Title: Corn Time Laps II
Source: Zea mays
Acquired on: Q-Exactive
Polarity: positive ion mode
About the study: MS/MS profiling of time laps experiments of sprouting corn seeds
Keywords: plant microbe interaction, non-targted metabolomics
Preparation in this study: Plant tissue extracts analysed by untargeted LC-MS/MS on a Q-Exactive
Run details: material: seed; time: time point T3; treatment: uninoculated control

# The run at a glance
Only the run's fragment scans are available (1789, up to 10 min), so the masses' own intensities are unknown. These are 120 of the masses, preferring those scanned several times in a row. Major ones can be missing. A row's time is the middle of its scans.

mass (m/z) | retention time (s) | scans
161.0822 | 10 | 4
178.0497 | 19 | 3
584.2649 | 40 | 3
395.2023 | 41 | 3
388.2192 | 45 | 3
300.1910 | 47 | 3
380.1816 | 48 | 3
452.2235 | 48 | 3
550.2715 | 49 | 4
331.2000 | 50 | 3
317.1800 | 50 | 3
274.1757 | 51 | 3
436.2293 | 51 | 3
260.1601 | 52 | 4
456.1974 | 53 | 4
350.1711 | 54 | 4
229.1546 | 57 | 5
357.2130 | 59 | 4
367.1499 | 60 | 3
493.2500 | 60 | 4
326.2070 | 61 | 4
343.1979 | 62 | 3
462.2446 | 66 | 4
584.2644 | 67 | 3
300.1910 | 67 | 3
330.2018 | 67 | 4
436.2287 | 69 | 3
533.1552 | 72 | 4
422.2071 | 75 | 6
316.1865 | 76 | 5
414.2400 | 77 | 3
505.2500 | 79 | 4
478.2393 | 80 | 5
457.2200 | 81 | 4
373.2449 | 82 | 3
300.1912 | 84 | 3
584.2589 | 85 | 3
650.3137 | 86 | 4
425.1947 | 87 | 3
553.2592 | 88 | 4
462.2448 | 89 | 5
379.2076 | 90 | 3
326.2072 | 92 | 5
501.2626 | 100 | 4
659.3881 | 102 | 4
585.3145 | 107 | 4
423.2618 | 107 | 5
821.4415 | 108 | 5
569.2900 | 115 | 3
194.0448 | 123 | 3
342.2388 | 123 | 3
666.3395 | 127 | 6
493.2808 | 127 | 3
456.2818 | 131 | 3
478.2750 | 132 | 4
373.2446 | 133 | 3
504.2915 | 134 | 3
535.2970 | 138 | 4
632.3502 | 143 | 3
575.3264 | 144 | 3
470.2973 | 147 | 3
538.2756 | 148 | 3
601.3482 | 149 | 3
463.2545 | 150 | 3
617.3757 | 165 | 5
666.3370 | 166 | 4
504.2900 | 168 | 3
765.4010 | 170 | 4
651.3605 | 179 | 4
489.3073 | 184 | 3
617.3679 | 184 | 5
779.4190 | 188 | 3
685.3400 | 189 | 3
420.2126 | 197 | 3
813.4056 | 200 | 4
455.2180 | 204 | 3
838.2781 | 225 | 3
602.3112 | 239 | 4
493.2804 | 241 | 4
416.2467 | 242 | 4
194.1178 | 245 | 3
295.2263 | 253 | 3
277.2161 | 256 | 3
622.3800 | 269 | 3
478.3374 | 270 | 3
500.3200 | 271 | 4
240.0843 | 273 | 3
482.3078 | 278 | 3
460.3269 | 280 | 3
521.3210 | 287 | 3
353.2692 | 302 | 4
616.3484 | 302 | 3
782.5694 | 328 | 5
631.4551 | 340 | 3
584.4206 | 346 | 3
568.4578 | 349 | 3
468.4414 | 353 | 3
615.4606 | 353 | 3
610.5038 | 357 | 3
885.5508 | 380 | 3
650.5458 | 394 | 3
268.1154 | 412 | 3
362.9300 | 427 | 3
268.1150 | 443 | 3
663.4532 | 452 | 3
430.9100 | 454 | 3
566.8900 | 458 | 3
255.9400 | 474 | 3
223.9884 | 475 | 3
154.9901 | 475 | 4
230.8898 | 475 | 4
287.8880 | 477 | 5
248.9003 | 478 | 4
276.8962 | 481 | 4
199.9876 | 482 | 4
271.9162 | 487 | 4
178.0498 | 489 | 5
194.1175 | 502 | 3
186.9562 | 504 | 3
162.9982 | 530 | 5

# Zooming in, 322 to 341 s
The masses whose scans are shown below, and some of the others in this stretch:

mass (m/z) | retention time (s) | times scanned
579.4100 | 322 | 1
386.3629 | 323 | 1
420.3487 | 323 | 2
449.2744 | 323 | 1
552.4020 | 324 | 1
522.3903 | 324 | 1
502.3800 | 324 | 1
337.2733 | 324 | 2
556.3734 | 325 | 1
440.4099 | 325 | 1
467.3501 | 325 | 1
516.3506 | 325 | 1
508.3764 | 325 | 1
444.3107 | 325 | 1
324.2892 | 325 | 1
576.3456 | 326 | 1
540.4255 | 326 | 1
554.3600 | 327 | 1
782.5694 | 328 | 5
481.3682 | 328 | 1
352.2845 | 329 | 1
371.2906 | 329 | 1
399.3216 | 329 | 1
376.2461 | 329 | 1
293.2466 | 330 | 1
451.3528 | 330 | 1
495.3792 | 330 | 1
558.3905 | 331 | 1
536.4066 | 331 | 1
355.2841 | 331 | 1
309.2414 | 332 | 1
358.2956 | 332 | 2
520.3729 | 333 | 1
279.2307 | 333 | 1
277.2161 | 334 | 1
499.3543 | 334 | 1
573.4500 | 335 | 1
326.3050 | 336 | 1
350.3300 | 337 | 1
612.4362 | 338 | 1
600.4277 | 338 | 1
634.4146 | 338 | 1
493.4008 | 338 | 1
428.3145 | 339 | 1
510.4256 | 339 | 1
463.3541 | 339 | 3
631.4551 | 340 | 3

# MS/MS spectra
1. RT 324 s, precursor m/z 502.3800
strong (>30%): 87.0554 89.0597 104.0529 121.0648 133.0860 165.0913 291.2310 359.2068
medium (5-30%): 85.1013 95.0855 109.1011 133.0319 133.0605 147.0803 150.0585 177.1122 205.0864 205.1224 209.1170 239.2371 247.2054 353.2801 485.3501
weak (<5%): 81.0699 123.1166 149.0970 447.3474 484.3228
By mass alone: 133.0860 C6H13O3+, 121.0648 C8H9O+, 109.1011 C8H13+, 95.0855 C7H11+, 89.0597 C4H9O2+, 87.0554 C3H7N2O+, 85.1013 C6H13+.

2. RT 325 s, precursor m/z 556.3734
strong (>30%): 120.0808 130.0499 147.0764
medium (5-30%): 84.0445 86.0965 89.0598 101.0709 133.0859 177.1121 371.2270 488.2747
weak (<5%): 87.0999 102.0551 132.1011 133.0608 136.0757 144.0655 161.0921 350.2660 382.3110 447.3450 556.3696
Ion formula probably C32H50N3O5+. (p = 0.67).
Candidates for C32H49N3O5 [M+H]+, with the chance of each: CCCCCC=CCC=CCCCCCCCC(=O)NC(Cc1ccccc1)C(=O)NC(CCC(N)=O)C(=O)O (in silico), p=9% | CCCCCC=CCC=CCCCCCCCC(=O)NC(CCC(N)=O)C(=O)NC(Cc1ccccc1)C(=O)O (in silico), p=5% | other, p=86%
Annotated peaks: 84.0445 = C4H6NO+ | 86.0965 = C5H12N+ | 101.0709 = C4H9N2O+ | 120.0808 = C8H10N+ | 130.0499 = C5H8NO3+ | 147.0764 = C5H11N2O3+ | 382.3110 = C26H40NO+ | 556.3696 = C32H50N3O5+ (precursor)

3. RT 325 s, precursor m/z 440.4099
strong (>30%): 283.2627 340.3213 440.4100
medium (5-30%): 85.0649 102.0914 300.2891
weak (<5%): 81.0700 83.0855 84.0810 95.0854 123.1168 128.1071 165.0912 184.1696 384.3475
C27H54NO3+; most likely C27H53NO3 as [M+H]+. No structure assigned. (p = 0.98). Likely class: Fatty Acyls.
Candidates for C27H53NO3 [M+H]+, with the chance of each: CCCCCCCCCCCCCCCC(=O)OCCN1C(C)(C)CC(O)CC1(C)C (in silico), p=20% | other, p=80%
Annotated peaks: 84.0810 = C5H10N+ | 85.0649 = C5H9O+ | 102.0914 = C5H12NO+ | 123.1168 = C9H15+ | 283.2627 = C18H35O2+ | 300.2891 = C18H38NO2+ | 340.3213 = C21H42NO2+ | 440.4100 = C27H54NO3+ (precursor)

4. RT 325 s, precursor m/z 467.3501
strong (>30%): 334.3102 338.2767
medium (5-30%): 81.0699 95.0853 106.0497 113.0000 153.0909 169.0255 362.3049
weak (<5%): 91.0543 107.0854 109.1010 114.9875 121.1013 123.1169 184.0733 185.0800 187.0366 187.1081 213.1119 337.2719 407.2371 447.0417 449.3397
C26H47N2O5+; most likely C26H46N2O5 as [M+H]+. No structure assigned. (p = 0.83). Likely class: Carboxylic acids and derivatives.
Candidates for C26H46N2O5 [M+H]+, with the chance of each: CCCCCC=CCC=CCCCCCCCC(=O)NC(C(=O)NC(CO)C(=O)O)C(C)C (in silico), p=13% | CCCCCC=CCC=CCCCCCCCC(=O)NC(CO)C(=O)NC(C(=O)O)C(C)C (in silico), p=6% | other, p=81%
Annotated peaks: 81.0699 = C6H9+ | 95.0853 = C7H11+ | 106.0497 = C3H8NO3+ | 153.0909 = C9H13O2+ | 334.3102 = C22H40NO+ | 362.3049 = C23H40NO2+ | 449.3397 = C26H45N2O4+ (H2O lost)

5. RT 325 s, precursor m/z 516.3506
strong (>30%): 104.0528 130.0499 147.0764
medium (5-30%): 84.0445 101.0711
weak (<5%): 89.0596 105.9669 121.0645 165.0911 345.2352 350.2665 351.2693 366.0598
Ion formula probably C30H47N2O5+. What was isolated is the M+1 isotope of that ion. (p = 0.64)

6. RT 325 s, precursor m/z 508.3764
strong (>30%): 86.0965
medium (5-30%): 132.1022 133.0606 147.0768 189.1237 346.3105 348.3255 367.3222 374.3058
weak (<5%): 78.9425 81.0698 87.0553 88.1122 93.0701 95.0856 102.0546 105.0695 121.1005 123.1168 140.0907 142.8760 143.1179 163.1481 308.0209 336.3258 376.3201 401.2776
Ion formula probably C28H50N3O5+. (p = 0.73). Likely class: Carboxylic acids and derivatives.
Annotated peaks: 86.0965 = C5H12N+ | 132.1022 = C6H14NO2+ | 133.0606 = C4H9N2O3+ | 147.0768 = C5H11N2O3+ | 189.1237 = C8H17N2O3+ | 346.3105 = C23H40NO+ | 348.3255 = C23H42NO+ | 367.3222 = C23H43O3+ | 374.3058 = C24H40NO2+

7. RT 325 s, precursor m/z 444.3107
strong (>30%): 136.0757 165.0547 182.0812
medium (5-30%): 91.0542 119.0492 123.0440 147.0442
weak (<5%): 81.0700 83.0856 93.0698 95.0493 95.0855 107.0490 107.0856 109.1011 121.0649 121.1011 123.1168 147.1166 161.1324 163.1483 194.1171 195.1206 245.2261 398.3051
A weak lead: FA 18:2 amide of tyrosine, C27H41NO4, [M+H]+. (p = 0.60).
Annotated peaks: 81.0700 = C6H9+ | 91.0542 = C7H7+ | 95.0855 = C7H11+ | 119.0492 = C8H7O+ | 123.0440 = C7H7O2+ | 136.0757 = C8H10NO+ | 147.0442 = C9H7O2+ | 165.0547 = C9H9O3+ | 182.0812 = C9H12NO3+

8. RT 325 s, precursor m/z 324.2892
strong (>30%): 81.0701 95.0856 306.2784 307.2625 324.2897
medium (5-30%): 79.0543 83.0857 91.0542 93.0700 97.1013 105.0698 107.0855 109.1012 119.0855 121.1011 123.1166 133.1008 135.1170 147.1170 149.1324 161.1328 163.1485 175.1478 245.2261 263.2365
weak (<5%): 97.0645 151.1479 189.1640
C20H38NO2+; most likely C20H37NO2 as [M+H]+. No structure assigned. (p = 0.97).
Annotated peaks: 79.0543 = C6H7+ | 81.0701 = C6H9+ | 83.0857 = C6H11+ | 91.0542 = C7H7+ | 93.0700 = C7H9+ | 95.0856 = C7H11+ | 97.0645 = C6H9O+ | 97.1013 = C7H13+ | 105.0698 = C8H9+ | 107.0855 = C8H11+ | 109.1012 = C8H13+ | 119.0855 = C9H11+ | 121.1011 = C9H13+ | 123.1166 = C9H15+ | 133.1008 = C10H13+ | 135.1170 = C10H15+ | 147.1170 = C11H15+ | 149.1324 = C11H17+ | 151.1479 = C11H19+ | 161.1328 = C12H17+ | 163.1485 = C12H19+ | 175.1478 = C13H19+ | 245.2261 = C18H29+ | 263.2365 = C18H31O+ (C2H7NO lost) | 306.2784 = C20H36NO+ (H2O lost) | 307.2625 = C20H35O2+ (NH3 lost) | 324.2897 = C20H38NO2+ (precursor)

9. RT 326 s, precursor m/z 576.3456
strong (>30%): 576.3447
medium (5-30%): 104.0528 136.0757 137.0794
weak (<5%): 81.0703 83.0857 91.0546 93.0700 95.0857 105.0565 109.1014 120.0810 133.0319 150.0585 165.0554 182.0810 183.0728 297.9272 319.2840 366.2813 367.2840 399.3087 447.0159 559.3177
Candidate ion formulas, none certain: C31H50N3O5S+, score 0.60. Assuming C31H50N3O5S+: assigned ions: 559.3177 C31H47N2O5S+, 165.0554 C9H9O3+, 150.0585 C5H12NO2S+, 136.0757 C8H10NO+, 120.0810 C8H10N+, 104.0528 C4H10NS+, 95.0857 C7H11+, 83.0857 C6H11+, 81.0703 C6H9+.

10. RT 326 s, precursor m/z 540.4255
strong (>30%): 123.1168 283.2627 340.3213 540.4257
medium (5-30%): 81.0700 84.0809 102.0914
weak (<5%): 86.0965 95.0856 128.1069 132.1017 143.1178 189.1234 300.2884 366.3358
The ion is C31H58NO6+. (p = 0.99). Likely class: Fatty Acyls.
Annotated peaks: 81.0700 = C6H9+ | 84.0809 = C5H10N+ | 102.0914 = C5H12NO+ | 123.1168 = C9H15+ | 283.2627 = C18H35O2+ | 340.3213 = C21H42NO2+ | 540.4257 = C31H58NO6+ (precursor)

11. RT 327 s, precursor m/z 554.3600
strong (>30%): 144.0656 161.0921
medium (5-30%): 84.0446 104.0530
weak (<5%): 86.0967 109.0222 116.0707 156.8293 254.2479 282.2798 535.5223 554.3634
By mass alone: 161.0921 C6H13N2O3+, 144.0656 C6H10NO3+, 84.0446 C4H6NO+.

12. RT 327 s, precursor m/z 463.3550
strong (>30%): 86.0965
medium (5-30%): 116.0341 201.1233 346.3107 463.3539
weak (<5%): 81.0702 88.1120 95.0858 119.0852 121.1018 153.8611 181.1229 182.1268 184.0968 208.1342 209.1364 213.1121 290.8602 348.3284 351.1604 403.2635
By mass alone: 116.0341 C4H6NO3+, 86.0965 C5H12N+. Candidate ion formulas, none certain: C27H47N2O4+, score 0.13.

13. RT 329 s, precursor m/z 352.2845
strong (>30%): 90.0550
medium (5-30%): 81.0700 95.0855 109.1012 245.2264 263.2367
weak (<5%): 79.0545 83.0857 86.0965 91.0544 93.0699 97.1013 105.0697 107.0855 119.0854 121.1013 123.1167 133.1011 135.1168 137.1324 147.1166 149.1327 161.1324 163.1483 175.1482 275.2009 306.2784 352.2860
A weak lead: FA 18:2 amide of alanine, C21H37NO3, [M+H]+. (p = 0.63).
Annotated peaks: 81.0700 = C6H9+ | 90.0550 = C3H8NO2+ | 93.0699 = C7H9+ | 95.0855 = C7H11+ | 109.1012 = C8H13+ | 123.1167 = C9H15+ | 245.2264 = C18H29+ | 263.2367 = C18H31O+ (C3H7NO2 lost) | 352.2860 = C21H38NO3+ (precursor)

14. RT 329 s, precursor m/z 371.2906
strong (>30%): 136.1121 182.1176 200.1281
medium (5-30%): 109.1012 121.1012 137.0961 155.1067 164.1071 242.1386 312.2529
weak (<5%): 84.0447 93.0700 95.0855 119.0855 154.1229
The ion is C20H39N2O4+. (p = 1.00). Likely class: Fatty Acyls.
Annotated peaks: 95.0855 = C7H11+ | 109.1012 = C8H13+ | 119.0855 = C9H11+ | 121.1012 = C9H13+ | 136.1121 = C9H14N+ | 137.0961 = C9H13O+ | 155.1067 = C9H15O2+ | 164.1071 = C10H14NO+ | 182.1176 = C10H16NO2+ | 200.1281 = C10H18NO3+ | 242.1386 = C12H20NO4+ | 312.2529 = C18H34NO3+ (C2H5NO lost)

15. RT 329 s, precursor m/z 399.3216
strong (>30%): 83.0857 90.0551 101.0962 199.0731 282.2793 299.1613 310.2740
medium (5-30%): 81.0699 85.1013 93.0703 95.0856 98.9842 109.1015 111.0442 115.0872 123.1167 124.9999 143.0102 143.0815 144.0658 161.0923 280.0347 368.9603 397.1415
Ion formula probably C22H43N2O4+. (p = 0.51).
Annotated peaks: 81.0699 = C6H9+ | 83.0857 = C6H11+ | 85.1013 = C6H13+ | 90.0551 = C3H8NO2+ | 93.0703 = C7H9+ | 95.0856 = C7H11+ | 101.0962 = C6H13O+ | 109.1015 = C8H13+ | 111.0442 = C6H7O2+ | 115.0872 = C5H11N2O+ | 123.1167 = C9H15+ | 143.0815 = C6H11N2O2+ | 144.0658 = C6H10NO3+ | 161.0923 = C6H13N2O3+ | 282.2793 = C18H36NO+ | 310.2740 = C19H36NO2+ (C3H7NO2 lost)

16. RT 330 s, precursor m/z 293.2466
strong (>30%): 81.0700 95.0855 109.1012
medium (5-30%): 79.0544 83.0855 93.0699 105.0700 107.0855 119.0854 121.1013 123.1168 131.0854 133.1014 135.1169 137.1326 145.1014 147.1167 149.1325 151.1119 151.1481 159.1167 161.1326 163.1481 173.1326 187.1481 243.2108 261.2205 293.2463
A weak lead: FA 18:3 methyl ester, C19H32O2, [M+H]+. (p = 0.54).
Annotated peaks: 79.0544 = C6H7+ | 81.0700 = C6H9+ | 83.0855 = C6H11+ | 93.0699 = C7H9+ | 95.0855 = C7H11+ | 105.0700 = C8H9+ | 107.0855 = C8H11+ | 109.1012 = C8H13+ | 119.0854 = C9H11+ | 121.1013 = C9H13+ | 123.1168 = C9H15+ | 131.0854 = C10H11+ | 133.1014 = C10H13+ | 135.1169 = C10H15+ | 137.1326 = C10H17+ | 145.1014 = C11H13+ | 147.1167 = C11H15+ | 149.1325 = C11H17+ | 151.1119 = C10H15O+ | 151.1481 = C11H19+ | 159.1167 = C12H15+ | 161.1326 = C12H17+ | 163.1481 = C12H19+ | 243.2108 = C18H27+ | 261.2205 = C18H29O+ (CH4O lost) | 293.2463 = C19H33O2+ (precursor)

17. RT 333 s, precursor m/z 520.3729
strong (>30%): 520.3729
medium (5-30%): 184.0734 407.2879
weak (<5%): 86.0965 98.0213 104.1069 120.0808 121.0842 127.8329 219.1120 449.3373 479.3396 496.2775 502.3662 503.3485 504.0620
By mass alone: 120.0808 C8H10N+, 104.1069 C5H14NO+, 86.0965 C5H12N+.

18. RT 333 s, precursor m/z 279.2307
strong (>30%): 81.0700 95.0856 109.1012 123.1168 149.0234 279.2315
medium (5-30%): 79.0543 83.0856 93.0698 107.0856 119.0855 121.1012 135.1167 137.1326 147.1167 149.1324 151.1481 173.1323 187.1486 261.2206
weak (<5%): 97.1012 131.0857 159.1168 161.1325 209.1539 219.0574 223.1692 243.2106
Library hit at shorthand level: FA 18:3 | C18H30O2 | [M+H]+. Class: fatty acid.
Annotated peaks: 79.0543 = C6H7+ | 81.0700 = C6H9+ | 83.0856 = C6H11+ | 93.0698 = C7H9+ | 95.0856 = C7H11+ | 97.1012 = C7H13+ | 107.0856 = C8H11+ | 109.1012 = C8H13+ | 119.0855 = C9H11+ | 121.1012 = C9H13+ | 123.1168 = C9H15+ | 131.0857 = C10H11+ | 135.1167 = C10H15+ | 137.1326 = C10H17+ | 147.1167 = C11H15+ | 149.1324 = C11H17+ | 151.1481 = C11H19+ | 161.1325 = C12H17+ | 209.1539 = C13H21O2+ (C5H10 lost) | 223.1692 = C14H23O2+ (C4H8 lost) | 261.2206 = C18H29O+ (H2O lost) | 279.2315 = C18H31O2+ (precursor)

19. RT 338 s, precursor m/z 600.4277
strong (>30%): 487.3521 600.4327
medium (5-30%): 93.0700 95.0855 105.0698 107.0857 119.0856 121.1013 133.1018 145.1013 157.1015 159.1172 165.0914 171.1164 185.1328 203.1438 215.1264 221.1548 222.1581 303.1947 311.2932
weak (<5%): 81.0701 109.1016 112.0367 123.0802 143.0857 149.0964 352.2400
By mass alone: 171.1164 C13H15+, 159.1172 C12H15+, 157.1015 C12H13+, 149.0964 C10H13O+, 145.1013 C11H13+, 143.0857 C11H11+, 133.1018 C10H13+, 121.1013 C9H13+, 119.0856 C9H11+, 109.1016 C8H13+, 107.0857 C8H11+, 105.0698 C8H9+, 95.0855 C7H11+, 93.0700 C7H9+, 81.0701 C6H9+.

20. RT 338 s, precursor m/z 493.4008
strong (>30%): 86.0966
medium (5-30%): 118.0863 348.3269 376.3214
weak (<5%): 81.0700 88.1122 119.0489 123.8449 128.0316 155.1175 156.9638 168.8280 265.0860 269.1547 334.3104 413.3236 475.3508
C29H53N2O4+; most likely C29H52N2O4 as [M+H]+. No structure assigned. (p = 0.78). Likely class: Carboxylic acids and derivatives.
Annotated peaks: 86.0966 = C5H12N+ | 118.0863 = C5H12NO2+ | 348.3269 = C23H42NO+ | 376.3214 = C24H42NO2+

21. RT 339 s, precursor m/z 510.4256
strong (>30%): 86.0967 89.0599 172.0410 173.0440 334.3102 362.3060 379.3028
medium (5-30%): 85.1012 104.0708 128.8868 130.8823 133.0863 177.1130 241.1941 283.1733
Elutes with scan 20, and together they fit one molecule, C29H52N2O4, as [M+H]+ there and [M+NH4]+ here. That would make the ion C29H56N3O4+.
Annotated peaks: 85.1012 = C6H13+ | 86.0967 = C5H12N+ | 104.0708 = C4H10NO2+ | 173.0440 = C5H7N3O4+• | 241.1941 = C18H25+ | 334.3102 = C22H40NO+ | 362.3060 = C23H40NO2+

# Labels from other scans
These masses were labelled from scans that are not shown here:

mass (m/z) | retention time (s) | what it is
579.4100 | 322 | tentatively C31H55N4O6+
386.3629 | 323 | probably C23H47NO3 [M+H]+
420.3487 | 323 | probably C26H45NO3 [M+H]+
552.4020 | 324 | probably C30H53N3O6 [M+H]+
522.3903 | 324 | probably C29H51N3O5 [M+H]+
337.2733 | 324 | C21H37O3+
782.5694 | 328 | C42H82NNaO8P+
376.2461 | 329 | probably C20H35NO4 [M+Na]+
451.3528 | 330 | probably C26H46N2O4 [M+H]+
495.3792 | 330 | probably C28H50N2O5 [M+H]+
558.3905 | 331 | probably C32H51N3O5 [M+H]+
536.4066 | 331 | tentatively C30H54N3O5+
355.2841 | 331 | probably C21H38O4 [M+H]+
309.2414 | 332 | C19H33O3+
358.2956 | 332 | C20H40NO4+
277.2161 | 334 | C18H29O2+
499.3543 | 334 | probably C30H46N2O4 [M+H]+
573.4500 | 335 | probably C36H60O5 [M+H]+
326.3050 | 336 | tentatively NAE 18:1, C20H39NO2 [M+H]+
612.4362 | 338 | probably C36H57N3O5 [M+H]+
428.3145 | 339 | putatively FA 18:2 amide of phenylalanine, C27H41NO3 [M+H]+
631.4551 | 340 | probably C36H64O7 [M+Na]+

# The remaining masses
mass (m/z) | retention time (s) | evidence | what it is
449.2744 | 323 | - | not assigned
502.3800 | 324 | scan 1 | not assigned
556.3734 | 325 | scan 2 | tentatively C32H50N3O5+
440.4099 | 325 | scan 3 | probably C27H53NO3 [M+H]+
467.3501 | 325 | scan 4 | probably C26H46N2O5 [M+H]+
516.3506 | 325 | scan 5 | perhaps an isotope peak of C30H47N2O5+
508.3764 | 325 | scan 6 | tentatively C28H50N3O5+
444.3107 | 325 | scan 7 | tentatively FA 18:2 amide of tyrosine, C27H41NO4 [M+H]+
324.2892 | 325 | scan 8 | probably C20H37NO2 [M+H]+
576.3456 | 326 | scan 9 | not assigned
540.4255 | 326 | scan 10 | C31H58NO6+
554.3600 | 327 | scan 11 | not assigned
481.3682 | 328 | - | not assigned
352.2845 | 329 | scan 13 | tentatively FA 18:2 amide of alanine, C21H37NO3 [M+H]+
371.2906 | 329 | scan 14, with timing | probably [M+NH4]+ of the molecule that gives 376.2461 (C20H35NO4)
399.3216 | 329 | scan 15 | tentatively C22H43N2O4+
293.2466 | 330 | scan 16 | tentatively FA 18:3 methyl ester, C19H32O2 [M+H]+
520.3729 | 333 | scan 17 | not assigned
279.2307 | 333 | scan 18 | putatively FA 18:3, C18H30O2 [M+H]+
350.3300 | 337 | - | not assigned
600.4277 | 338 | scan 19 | not assigned
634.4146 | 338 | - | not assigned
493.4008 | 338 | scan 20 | probably C29H52N2O4 [M+H]+
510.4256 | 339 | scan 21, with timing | probably [M+NH4]+ of the molecule that gives 493.4008 (C29H52N2O4)
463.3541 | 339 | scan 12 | not assigned

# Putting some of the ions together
- At 329 s, 2 masses probably come from one molecule, C20H35NO4: 376.2461 [M+Na]+ and 371.2906 [M+NH4]+.
- At 338 s, 2 masses probably come from one molecule, C29H52N2O4: 493.4008 [M+H]+ and 510.4256 [M+NH4]+.